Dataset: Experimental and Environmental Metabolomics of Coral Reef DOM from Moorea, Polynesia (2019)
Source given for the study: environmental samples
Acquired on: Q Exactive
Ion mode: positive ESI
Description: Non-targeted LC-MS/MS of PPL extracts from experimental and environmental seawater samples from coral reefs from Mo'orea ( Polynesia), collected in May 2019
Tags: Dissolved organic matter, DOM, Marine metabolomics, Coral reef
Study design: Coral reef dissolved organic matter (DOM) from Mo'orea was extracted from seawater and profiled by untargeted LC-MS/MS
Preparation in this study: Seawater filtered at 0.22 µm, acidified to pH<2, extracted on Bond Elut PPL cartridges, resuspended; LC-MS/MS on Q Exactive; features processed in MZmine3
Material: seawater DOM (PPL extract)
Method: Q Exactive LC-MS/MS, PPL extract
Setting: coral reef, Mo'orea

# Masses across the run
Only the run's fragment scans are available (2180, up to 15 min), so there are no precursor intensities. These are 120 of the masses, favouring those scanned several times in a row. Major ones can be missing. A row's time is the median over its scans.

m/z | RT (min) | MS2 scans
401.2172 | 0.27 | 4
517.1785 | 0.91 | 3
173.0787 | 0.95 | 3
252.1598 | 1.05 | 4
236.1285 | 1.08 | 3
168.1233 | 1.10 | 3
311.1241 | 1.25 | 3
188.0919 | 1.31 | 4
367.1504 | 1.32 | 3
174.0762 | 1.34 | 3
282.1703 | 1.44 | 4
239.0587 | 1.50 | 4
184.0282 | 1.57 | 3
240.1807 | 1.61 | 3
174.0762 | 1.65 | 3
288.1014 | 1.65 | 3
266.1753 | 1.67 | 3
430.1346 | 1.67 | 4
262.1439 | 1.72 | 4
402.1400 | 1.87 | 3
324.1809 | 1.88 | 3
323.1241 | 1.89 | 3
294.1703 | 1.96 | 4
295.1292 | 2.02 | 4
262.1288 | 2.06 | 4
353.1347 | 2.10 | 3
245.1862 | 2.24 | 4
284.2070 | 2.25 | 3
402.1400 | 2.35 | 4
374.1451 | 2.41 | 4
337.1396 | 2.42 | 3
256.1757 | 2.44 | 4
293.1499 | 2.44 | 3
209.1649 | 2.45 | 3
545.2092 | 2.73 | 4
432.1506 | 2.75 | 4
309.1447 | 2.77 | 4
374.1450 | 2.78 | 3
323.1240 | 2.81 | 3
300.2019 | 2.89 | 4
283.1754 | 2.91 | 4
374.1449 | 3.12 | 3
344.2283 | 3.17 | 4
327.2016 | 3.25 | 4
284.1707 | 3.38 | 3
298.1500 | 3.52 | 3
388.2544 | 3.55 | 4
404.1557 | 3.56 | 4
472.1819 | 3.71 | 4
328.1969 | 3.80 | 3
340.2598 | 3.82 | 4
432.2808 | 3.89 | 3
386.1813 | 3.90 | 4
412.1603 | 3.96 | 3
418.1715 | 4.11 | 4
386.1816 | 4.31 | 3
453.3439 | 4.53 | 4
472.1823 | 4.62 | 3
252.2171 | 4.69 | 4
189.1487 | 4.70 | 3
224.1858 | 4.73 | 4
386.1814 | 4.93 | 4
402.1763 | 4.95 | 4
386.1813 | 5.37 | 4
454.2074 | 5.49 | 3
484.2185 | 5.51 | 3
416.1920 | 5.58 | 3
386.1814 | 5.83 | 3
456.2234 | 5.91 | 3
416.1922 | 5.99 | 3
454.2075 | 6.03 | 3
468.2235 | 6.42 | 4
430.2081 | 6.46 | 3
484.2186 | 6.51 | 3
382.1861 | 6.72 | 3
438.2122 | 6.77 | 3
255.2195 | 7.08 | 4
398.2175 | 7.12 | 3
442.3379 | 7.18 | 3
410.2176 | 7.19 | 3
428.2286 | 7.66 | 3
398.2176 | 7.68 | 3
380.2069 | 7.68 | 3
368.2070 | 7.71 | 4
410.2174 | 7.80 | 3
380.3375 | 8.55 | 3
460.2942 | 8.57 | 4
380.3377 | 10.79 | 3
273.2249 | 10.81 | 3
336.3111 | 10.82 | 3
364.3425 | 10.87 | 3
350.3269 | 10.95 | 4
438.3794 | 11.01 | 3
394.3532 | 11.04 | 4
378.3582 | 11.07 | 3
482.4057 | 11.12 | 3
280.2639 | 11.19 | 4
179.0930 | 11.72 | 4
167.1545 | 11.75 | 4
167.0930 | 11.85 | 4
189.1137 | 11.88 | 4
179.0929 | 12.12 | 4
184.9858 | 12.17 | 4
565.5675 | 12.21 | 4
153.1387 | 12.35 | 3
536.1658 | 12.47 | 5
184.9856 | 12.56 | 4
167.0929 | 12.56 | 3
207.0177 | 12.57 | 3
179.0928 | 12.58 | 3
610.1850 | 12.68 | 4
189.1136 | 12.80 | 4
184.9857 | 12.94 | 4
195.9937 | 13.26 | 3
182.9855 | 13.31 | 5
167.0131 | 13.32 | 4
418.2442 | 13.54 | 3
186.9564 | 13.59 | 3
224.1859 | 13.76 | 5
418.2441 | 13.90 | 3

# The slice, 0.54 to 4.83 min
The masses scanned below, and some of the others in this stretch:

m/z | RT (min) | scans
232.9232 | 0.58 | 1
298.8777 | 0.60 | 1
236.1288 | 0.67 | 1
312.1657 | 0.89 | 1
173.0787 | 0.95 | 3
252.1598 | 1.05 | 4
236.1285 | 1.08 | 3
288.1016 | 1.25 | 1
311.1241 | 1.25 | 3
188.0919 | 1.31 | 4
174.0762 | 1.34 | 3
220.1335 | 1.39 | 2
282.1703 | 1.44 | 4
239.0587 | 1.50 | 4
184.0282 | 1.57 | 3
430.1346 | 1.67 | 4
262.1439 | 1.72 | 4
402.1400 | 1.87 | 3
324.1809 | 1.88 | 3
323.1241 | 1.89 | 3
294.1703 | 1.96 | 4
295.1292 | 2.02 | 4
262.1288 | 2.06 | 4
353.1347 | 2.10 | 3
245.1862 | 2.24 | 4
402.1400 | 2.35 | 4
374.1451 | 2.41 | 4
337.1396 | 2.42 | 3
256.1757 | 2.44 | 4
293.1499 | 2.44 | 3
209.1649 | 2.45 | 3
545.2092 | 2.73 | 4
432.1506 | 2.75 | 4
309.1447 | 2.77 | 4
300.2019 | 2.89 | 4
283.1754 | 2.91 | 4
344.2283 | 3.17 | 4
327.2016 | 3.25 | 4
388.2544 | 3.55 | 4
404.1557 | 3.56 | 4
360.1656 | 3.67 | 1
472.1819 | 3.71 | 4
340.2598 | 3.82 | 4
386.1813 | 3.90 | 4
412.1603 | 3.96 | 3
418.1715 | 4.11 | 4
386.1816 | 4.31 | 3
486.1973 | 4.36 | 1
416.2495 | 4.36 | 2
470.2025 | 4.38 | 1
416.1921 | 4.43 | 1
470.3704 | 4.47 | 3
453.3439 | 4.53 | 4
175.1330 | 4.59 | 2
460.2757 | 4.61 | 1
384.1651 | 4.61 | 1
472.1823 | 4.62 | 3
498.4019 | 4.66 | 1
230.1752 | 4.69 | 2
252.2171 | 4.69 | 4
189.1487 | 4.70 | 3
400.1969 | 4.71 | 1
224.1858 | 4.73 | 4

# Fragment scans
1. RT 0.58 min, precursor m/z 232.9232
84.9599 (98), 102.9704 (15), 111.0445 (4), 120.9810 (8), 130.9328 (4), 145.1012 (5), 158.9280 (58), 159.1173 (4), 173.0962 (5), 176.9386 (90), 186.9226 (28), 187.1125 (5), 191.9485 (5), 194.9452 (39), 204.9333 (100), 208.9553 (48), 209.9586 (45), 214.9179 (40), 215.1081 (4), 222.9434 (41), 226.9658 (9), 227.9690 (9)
Likely inorganic or metal-containing ion.

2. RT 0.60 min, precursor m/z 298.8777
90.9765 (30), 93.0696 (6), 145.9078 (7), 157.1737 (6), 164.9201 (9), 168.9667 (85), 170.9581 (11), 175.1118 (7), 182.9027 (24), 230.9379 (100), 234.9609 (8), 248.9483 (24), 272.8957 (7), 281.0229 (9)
Likely inorganic or metal-containing ion.

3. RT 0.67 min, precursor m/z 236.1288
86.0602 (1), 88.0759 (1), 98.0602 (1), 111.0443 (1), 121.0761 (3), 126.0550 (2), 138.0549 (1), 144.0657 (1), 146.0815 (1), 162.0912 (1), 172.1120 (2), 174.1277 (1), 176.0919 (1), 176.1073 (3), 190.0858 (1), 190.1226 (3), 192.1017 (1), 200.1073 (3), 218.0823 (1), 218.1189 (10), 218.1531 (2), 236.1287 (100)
Ion formula C13H18NO3+; adduct and structure open.
Peaks: 86.0602 C4H8NO+ | 88.0759 C4H10NO+ | 98.0602 C5H8NO+ | 111.0443 C6H7O2+ | 126.0550 C6H8NO2+ | 138.0549 C7H8NO2+ (loss of C6H10O) | 144.0657 C6H10NO3+ (loss of C7H8) | 146.0815 C6H12NO3+ (loss of C7H6) | 162.0912 C10H12NO+ (loss of C3H6O2) | 172.1120 C12H14N+ (loss of CH2O2 + H2O) | 174.1277 C12H16N+ (loss of CH2O3) | 176.1073 C11H14NO+ (loss of C2H4O2) | 190.0858 C11H12NO2+ (loss of C2H6O) | 190.1226 C12H16NO+ (loss of CH2O2) | 192.1017 C11H14NO2+ (loss of C2H4O) | 200.1073 C13H14NO+ (loss of 2 H2O) | 236.1287 C13H18NO3+ precursor

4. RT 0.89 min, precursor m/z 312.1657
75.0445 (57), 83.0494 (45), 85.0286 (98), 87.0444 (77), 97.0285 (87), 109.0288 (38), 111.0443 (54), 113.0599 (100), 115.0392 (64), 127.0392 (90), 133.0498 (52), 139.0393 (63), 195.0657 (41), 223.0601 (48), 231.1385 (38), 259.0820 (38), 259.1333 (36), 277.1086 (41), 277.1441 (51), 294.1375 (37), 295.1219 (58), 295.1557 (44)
Ion formula probably C12H26NO8+. This ion alone may not settle the call.
Peaks: 75.0445 C3H7O2+ | 83.0494 C5H7O+ | 85.0286 C4H5O2+ | 87.0444 C4H7O2+ | 97.0285 C5H5O2+ | 109.0288 C6H5O2+ | 111.0443 C6H7O2+ | 113.0599 C6H9O2+ | 115.0392 C5H7O3+ | 127.0392 C6H7O3+ | 133.0498 C5H9O4+ | 139.0393 C7H7O3+ | 195.0657 C10H11O4+

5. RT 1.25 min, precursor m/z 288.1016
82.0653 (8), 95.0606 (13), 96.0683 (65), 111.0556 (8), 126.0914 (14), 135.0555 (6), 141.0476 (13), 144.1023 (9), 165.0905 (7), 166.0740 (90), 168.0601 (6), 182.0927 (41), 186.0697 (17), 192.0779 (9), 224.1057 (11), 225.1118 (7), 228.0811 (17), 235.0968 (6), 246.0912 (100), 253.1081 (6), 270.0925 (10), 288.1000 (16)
C11H18N3O4S+; most likely C11H17N3O4S as [M+H]+. No structure assigned. Likely class: Carboxylic acids and derivatives.
Peaks: 82.0653 C5H8N+ | 95.0606 C5H7N2+ | 111.0556 C5H7N2O+ | 126.0914 C7H12NO+ | 135.0555 C7H7N2O+ | 141.0476 C6H9N2S+ | 144.1023 C7H14NO2+ | 165.0905 C10H13O2+ | 166.0740 C8H10N2O2+• | 168.0601 C7H10N3S+ | 182.0927 C8H12N3O2+ | 186.0697 C7H12N3OS+ | 192.0779 C9H10N3O2+ | 228.0811 C9H14N3O2S+ (loss of C2H4O2) | 246.0912 C9H16N3O3S+ (loss of C2H2O) | 288.1000 C11H18N3O4S+ precursor

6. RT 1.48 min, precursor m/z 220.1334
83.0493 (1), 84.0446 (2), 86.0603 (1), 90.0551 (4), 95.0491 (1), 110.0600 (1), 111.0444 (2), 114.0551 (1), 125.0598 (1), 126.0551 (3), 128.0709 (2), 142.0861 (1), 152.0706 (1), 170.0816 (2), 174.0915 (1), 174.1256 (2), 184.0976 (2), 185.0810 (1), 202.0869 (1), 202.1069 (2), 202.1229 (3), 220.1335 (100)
Ion formula C13H18NO2+; adduct and structure open.
Peaks: 83.0493 C5H7O+ | 84.0446 C4H6NO+ | 86.0603 C4H8NO+ | 90.0551 C3H8NO2+ | 95.0491 C6H7O+ | 110.0600 C6H8NO+ | 111.0444 C6H7O2+ | 114.0551 C5H8NO2+ | 125.0598 C7H9O2+ (loss of C6H9N) | 126.0551 C6H8NO2+ (loss of C7H10) | 128.0709 C6H10NO2+ (loss of C7H8) | 142.0861 C7H12NO2+ (loss of C6H6) | 152.0706 C8H10NO2+ (loss of C5H8) | 174.0915 C11H12NO+ (loss of C2H6O) | 202.1229 C13H16NO+ (loss of H2O) | 220.1335 C13H18NO2+ precursor

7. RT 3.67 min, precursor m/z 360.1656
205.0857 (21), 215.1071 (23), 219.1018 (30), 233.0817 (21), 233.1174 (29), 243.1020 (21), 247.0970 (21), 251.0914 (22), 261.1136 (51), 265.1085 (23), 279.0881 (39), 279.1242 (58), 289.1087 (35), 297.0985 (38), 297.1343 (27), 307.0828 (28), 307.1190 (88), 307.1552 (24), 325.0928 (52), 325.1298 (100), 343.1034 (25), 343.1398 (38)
C16H26NO8+; most likely C16H22O8 as [M+NH4]+. No structure assigned.
Peaks: 215.1071 C14H15O2+ | 219.1018 C13H15O3+ | 233.0817 C13H13O4+ | 233.1174 C14H17O3+ | 243.1020 C15H15O3+ | 247.0970 C14H15O4+ | 251.0914 C13H15O5+ | 297.1343 C15H21O6+ (loss of CH5NO2) | 307.1190 C16H19O6+ (loss of 2 H2O + NH3) | 343.1398 C16H23O8+ (loss of NH3)

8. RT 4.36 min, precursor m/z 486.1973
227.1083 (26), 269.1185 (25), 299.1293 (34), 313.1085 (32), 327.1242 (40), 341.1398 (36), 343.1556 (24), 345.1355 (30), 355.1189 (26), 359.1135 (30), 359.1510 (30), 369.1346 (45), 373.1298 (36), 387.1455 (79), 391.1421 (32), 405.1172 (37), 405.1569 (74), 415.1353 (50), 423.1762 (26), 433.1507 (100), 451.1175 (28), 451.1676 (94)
C22H32NO11+; most likely C22H28O11 as [M+NH4]+. No structure assigned.

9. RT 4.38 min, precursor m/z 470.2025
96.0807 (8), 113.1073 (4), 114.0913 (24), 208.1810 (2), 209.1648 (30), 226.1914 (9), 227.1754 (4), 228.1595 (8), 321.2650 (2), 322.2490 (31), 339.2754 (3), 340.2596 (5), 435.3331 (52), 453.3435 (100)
Ion formula C22H32NO10+; adduct and structure open. A better scan would help confirm this. Much of the strong signal is not assigned to this ion.

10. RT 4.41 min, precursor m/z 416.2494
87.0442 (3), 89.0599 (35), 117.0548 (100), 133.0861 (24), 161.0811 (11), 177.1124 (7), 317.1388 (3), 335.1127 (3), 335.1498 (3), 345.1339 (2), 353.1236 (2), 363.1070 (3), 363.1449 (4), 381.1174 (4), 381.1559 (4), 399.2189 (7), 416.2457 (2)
[M+NH4]+ of C17H34O10; a weak lead is COC(=O)COCCOCCOCCOCCOCCOCCOCCO or something close to it. Likely class: Carboxylic acids and derivatives.
Peaks: 89.0599 C4H9O2+ | 117.0548 C5H9O3+ | 133.0861 C6H13O3+ | 161.0811 C7H13O4+ | 177.1124 C8H17O4+ | 416.2457 C17H38NO10+ precursor
Candidates for C17H34O10 [M+NH4]+, with the chance of each: COC(=O)COCCOCCOCCOCCOCCOCCOCCO 38% | none of these 62%

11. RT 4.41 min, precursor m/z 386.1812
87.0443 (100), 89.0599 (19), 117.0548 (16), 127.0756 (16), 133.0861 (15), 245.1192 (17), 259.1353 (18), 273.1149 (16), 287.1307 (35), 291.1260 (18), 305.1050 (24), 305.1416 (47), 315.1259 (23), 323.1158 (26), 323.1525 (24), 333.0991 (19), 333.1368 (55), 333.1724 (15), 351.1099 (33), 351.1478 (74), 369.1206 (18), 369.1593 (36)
Ion formula C18H28NO8+; adduct and structure open. A better scan would help confirm this.

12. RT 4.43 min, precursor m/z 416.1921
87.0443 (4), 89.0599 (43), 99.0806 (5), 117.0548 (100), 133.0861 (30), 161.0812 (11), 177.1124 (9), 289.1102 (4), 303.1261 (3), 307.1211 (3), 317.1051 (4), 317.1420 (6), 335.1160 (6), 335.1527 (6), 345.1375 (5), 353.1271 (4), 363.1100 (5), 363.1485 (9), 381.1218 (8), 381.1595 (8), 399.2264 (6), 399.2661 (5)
Ion formula probably C19H30NO9+.
Peaks: 89.0599 C4H9O2+ | 99.0806 C6H11O+ | 117.0548 C5H9O3+ | 133.0861 C6H13O3+ | 161.0812 C7H13O4+ | 177.1124 C8H17O4+
Candidates for C19H26O9 [M+NH4]+, with the chance of each: COC(=O)COCCOCCOCCOCCOC(=O)C(=O)c1ccccc1 31% | none of these 69%

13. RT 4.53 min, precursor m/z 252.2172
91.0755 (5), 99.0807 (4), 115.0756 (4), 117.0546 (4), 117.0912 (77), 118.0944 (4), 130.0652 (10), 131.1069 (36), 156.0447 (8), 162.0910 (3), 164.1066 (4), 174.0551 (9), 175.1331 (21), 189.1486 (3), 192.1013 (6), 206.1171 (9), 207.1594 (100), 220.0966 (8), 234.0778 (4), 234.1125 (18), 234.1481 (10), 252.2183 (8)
C12H30NO4+; most likely C12H26O4 as [M+NH4]+. No structure assigned. Likely class: Organooxygen compounds.
Peaks: 91.0755 C4H11O2+ | 99.0807 C6H11O+ | 117.0912 C6H13O2+ | 131.1069 C7H15O2+ | 175.1331 C9H19O3+ | 207.1594 C10H23O4+ (loss of C2H7N) | 252.2183 C12H30NO4+ precursor

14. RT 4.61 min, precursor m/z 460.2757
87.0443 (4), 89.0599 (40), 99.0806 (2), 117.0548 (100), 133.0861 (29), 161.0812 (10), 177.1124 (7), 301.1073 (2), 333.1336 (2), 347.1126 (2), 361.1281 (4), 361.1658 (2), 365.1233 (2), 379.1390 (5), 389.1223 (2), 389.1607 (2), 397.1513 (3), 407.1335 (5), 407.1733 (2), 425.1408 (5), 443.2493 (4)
Likely COC(=O)COCCOCCOCCOCCOCCOCCOCCOCCO (C19H38O11, [M+NH4]+). Likely class: Carboxylic acids and derivatives.
Peaks: 87.0443 C4H7O2+ | 89.0599 C4H9O2+ from *CCOCCO | 117.0548 C5H9O3+ | 133.0861 C6H13O3+ from *CCOCCOCCO | 161.0812 C7H13O4+ | 177.1124 C8H17O4+ from *CCOCCOCCOCCO
Candidates for C19H38O11 [M+NH4]+, with the chance of each: COC(=O)COCCOCCOCCOCCOCCOCCOCCOCCO 72% | O=C(O)CCOCCOCCOCCOCCOCCOCCOCCOCCO 5% | none of these 23%

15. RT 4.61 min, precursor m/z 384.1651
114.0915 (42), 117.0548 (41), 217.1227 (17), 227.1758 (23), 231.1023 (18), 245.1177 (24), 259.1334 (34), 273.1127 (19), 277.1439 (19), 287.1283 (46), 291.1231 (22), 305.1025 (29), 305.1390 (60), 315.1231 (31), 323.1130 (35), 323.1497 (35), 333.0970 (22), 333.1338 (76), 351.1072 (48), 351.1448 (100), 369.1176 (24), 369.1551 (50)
Ion formula probably C18H26NO8+.
Peaks: 117.0548 C5H9O3+ | 217.1227 C14H17O2+ | 231.1023 C14H15O3+ | 245.1177 C15H17O3+ | 259.1334 C16H19O3+ | 273.1127 C16H17O4+ | 277.1439 C16H21O4+ | 287.1283 C17H19O4+ | 291.1231 C16H19O5+ (loss of C2H7NO3) | 305.1025 C16H17O6+ | 305.1390 C17H21O5+ (loss of CH5NO3) | 323.1130 C16H19O7+ (loss of C2H7NO) | 323.1497 C17H23O6+ (loss of CH3NO2)

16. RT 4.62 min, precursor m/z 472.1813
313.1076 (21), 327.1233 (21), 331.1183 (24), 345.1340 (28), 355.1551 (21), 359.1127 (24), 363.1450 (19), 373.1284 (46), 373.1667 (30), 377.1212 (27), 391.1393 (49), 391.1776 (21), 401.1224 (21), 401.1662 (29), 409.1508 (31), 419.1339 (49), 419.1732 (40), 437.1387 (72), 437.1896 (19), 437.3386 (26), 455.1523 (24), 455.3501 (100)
C21H30NO11+; most likely C21H26O11 as [M+NH4]+. No structure assigned.
Peaks: 313.1076 C18H17O5+ | 327.1233 C19H19O5+ | 331.1183 C18H19O6+ | 345.1340 C19H21O6+ | 359.1127 C19H19O7+ | 363.1450 C19H23O7+ | 373.1284 C20H21O7+ | 391.1393 C20H23O8+ | 401.1224 C21H21O8+ | 409.1508 C20H25O9+ (loss of CH5NO2) | 419.1339 C21H23O9+ (loss of 2 H2O + NH3)

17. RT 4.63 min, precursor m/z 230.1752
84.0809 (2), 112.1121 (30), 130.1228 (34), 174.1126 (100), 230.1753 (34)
Likely Icaridin, CCC(C)OC(=O)N1CCCCC1CCO (C12H23NO3, [M+H]+). Likely class: Piperidines.
Peaks: 112.1121 C7H14N+ | 130.1228 C7H16NO+ from *N1CCCCC1CCO | 174.1126 C8H16NO3+ from *OC(=O)N1CCCCC1CCO | 230.1753 C12H24NO3+ precursor
Candidates for C12H23NO3 [M+H]+, with the chance of each: Icaridin, CCC(C)OC(=O)N1CCCCC1CCO 81% | none of these 19%

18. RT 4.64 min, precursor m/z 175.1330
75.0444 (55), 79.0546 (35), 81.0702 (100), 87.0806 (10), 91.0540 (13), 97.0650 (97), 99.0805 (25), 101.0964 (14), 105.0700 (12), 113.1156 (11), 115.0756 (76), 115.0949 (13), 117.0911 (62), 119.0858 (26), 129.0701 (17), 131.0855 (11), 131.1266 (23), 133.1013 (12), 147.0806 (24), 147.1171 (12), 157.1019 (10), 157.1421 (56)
C9H19O3+; most likely C9H18O3 as [M+H]+. No structure assigned.
Peaks: 75.0444 C3H7O2+ | 79.0546 C6H7+ | 81.0702 C6H9+ | 87.0806 C5H11O+ (loss of C4H8O2) | 91.0540 C7H7+ | 97.0650 C6H9O+ | 99.0805 C6H11O+ (loss of C3H8O2) | 101.0964 C6H13O+ (loss of C3H6O2) | 105.0700 C8H9+ | 115.0756 C6H11O2+ (loss of C3H8O) | 117.0911 C6H13O2+ (loss of C3H6O)

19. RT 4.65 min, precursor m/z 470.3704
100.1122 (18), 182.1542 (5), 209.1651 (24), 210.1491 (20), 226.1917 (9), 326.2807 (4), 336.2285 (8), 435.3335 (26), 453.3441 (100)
Tentatively O=C1CCCCC(=O)NCCCCCCNC(=O)CCCCC(=O)NCCCCCCN1 (C24H44N4O4, [M+NH4]+). Likely class: Lactams.
Peaks: 100.1122 C6H14N+ | 182.1542 C11H20NO+ | 209.1651 C12H21N2O+ | 210.1491 C12H20NO2+ | 226.1917 C12H24N3O+ | 326.2807 C18H36N3O2+ | 435.3335 C24H43N4O3+ (loss of H2O + NH3) | 453.3441 C24H45N4O4+ (loss of NH3)
Candidates for C24H44N4O4 [M+NH4]+, with the chance of each: O=C1CCCCC(=O)NCCCCCCNC(=O)CCCCC(=O)NCCCCCCN1 68% | none of these 32%

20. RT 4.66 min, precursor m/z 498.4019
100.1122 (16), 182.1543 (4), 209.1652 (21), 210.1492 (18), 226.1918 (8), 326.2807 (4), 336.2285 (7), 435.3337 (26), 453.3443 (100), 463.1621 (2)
Neutral losses: C2H7N to 453.3443. Fragments with one fitting formula: 100.1122 C6H14N+. Formula: undetermined. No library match.

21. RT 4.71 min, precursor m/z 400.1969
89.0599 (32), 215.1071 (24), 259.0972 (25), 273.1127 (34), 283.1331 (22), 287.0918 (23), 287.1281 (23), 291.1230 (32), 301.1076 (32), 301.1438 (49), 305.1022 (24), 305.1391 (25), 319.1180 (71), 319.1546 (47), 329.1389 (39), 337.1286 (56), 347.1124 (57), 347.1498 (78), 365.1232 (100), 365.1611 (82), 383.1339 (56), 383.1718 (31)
C19H30NO8+; most likely C19H26O8 as [M+NH4]+. No structure assigned.
Peaks: 89.0599 C4H9O2+ | 215.1071 C14H15O2+ | 273.1127 C16H17O4+ | 283.1331 C18H19O3+ | 287.0918 C16H15O5+ | 287.1281 C17H19O4+ | 291.1230 C16H19O5+ | 301.1076 C17H17O5+ | 301.1438 C18H21O4+ | 305.1022 C16H17O6+ | 305.1391 C17H21O5+ | 319.1180 C17H19O6+ | 319.1546 C18H23O5+ | 329.1389 C19H21O5+ | 337.1286 C17H21O7+ | 347.1498 C19H23O6+ (loss of 2 H2O + NH3)

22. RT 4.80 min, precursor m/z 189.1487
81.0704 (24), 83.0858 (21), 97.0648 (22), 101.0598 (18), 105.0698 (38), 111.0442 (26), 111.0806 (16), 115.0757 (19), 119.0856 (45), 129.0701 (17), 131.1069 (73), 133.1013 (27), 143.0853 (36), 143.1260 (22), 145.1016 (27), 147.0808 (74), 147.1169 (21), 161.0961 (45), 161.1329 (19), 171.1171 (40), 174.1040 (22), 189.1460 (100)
Fragments with one fitting formula: 131.1069 C7H15O2+, 115.0757 C6H11O2+, 101.0598 C5H9O2+, 83.0858 C6H11+. Formula: undetermined. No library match.

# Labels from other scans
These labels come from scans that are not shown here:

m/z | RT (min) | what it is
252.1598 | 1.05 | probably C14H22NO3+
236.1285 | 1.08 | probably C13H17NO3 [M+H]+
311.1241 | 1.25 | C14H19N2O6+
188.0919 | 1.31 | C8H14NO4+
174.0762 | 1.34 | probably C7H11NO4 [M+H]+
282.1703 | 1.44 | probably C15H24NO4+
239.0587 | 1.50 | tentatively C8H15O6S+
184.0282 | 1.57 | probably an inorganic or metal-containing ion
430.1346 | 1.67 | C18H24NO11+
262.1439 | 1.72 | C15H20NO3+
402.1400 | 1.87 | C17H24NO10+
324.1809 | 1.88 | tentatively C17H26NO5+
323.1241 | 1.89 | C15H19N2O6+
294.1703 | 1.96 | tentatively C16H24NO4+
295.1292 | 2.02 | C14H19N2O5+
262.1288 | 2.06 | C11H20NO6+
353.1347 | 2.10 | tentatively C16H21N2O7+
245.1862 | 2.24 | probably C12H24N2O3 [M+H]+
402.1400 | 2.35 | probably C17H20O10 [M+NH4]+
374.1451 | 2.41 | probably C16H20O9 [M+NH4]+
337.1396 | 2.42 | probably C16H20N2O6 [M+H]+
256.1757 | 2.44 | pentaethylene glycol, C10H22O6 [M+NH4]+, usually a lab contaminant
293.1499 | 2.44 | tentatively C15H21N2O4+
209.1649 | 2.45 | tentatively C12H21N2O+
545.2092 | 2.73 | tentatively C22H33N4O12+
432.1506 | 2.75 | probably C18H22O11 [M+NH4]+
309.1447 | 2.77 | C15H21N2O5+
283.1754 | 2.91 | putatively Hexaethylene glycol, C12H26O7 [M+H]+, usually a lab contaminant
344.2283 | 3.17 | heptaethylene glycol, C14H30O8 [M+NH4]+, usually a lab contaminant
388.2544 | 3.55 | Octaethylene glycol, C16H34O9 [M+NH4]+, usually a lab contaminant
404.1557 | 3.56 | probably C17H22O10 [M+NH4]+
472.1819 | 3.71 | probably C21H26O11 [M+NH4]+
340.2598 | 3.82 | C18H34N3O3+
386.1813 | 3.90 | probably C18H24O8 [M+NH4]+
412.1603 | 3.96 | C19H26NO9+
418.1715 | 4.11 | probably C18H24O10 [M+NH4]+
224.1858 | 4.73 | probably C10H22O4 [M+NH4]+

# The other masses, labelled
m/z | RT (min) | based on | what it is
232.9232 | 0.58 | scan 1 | probably an inorganic or metal-containing ion
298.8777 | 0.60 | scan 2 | probably an inorganic or metal-containing ion
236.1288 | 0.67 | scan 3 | C13H18NO3+
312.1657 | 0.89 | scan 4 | tentatively C12H26NO8+
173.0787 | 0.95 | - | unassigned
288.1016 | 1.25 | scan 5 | probably C11H17N3O4S [M+H]+
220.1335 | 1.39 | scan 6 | C13H18NO2+
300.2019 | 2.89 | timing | probably [M+NH4]+ of the molecule that gives 283.1754 (putatively Hexaethylene glycol), usually a lab contaminant
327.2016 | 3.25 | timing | probably [M+H]+ of the molecule that gives 344.2283 (heptaethylene glycol), usually a lab contaminant
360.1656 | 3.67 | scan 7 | probably C16H22O8 [M+NH4]+
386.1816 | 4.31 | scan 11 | probably C18H28NO8+
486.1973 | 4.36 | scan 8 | probably C22H28O11 [M+NH4]+
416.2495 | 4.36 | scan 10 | tentatively COC(=O)COCCOCCOCCOCCOCCOCCOCCO or an isomer, C17H34O10 [M+NH4]+, usually a lab contaminant
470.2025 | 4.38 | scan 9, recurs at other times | probably C22H32NO10+ (the spectrum may be mixed) (perhaps background, or a peak's tail)
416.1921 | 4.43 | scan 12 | tentatively C19H30NO9+
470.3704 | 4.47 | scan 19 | tentatively O=C1CCCCC(=O)NCCCCCCNC(=O)CCCCC(=O)NCCCCCCN1, C24H44N4O4 [M+NH4]+, usually a lab contaminant
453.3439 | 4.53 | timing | probably [M+H]+ of the molecule that gives 470.3704 (tentatively O=C1CCCCC(=O)NCCCCCCNC(=O)CCCCC(=O)NCCCCCCN1), usually a lab contaminant
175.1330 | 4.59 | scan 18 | probably C9H18O3 [M+H]+
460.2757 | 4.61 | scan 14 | likely COC(=O)COCCOCCOCCOCCOCCOCCOCCOCCO, C19H38O11 [M+NH4]+, usually a lab contaminant
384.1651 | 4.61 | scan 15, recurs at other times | tentatively C18H26NO8+ (perhaps background, or a peak's tail)
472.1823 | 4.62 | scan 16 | probably C21H26O11 [M+NH4]+
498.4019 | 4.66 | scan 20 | unassigned
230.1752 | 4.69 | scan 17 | likely Icaridin, C12H23NO3 [M+H]+
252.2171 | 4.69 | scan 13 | probably C12H26O4 [M+NH4]+
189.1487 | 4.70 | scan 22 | unassigned
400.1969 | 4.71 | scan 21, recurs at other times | probably C19H26O8 [M+NH4]+ (perhaps background, or a peak's tail)

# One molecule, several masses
- At 2.91 min, 2 masses probably come from one molecule, putatively Hexaethylene glycol (C12H26O7), usually a lab contaminant: 283.1754 [M+H]+ and 300.2019 [M+NH4]+.
- At 3.17 min, 2 masses probably come from one molecule, heptaethylene glycol (C14H30O8), usually a lab contaminant: 344.2283 [M+NH4]+ and 327.2016 [M+H]+.
- At 4.47 min, 2 masses probably come from one molecule, tentatively O=C1CCCCC(=O)NCCCCCCNC(=O)CCCCC(=O)NCCCCCCN1 (C24H44N4O4), usually a lab contaminant: 470.3704 [M+NH4]+ and 453.3439 [M+H]+.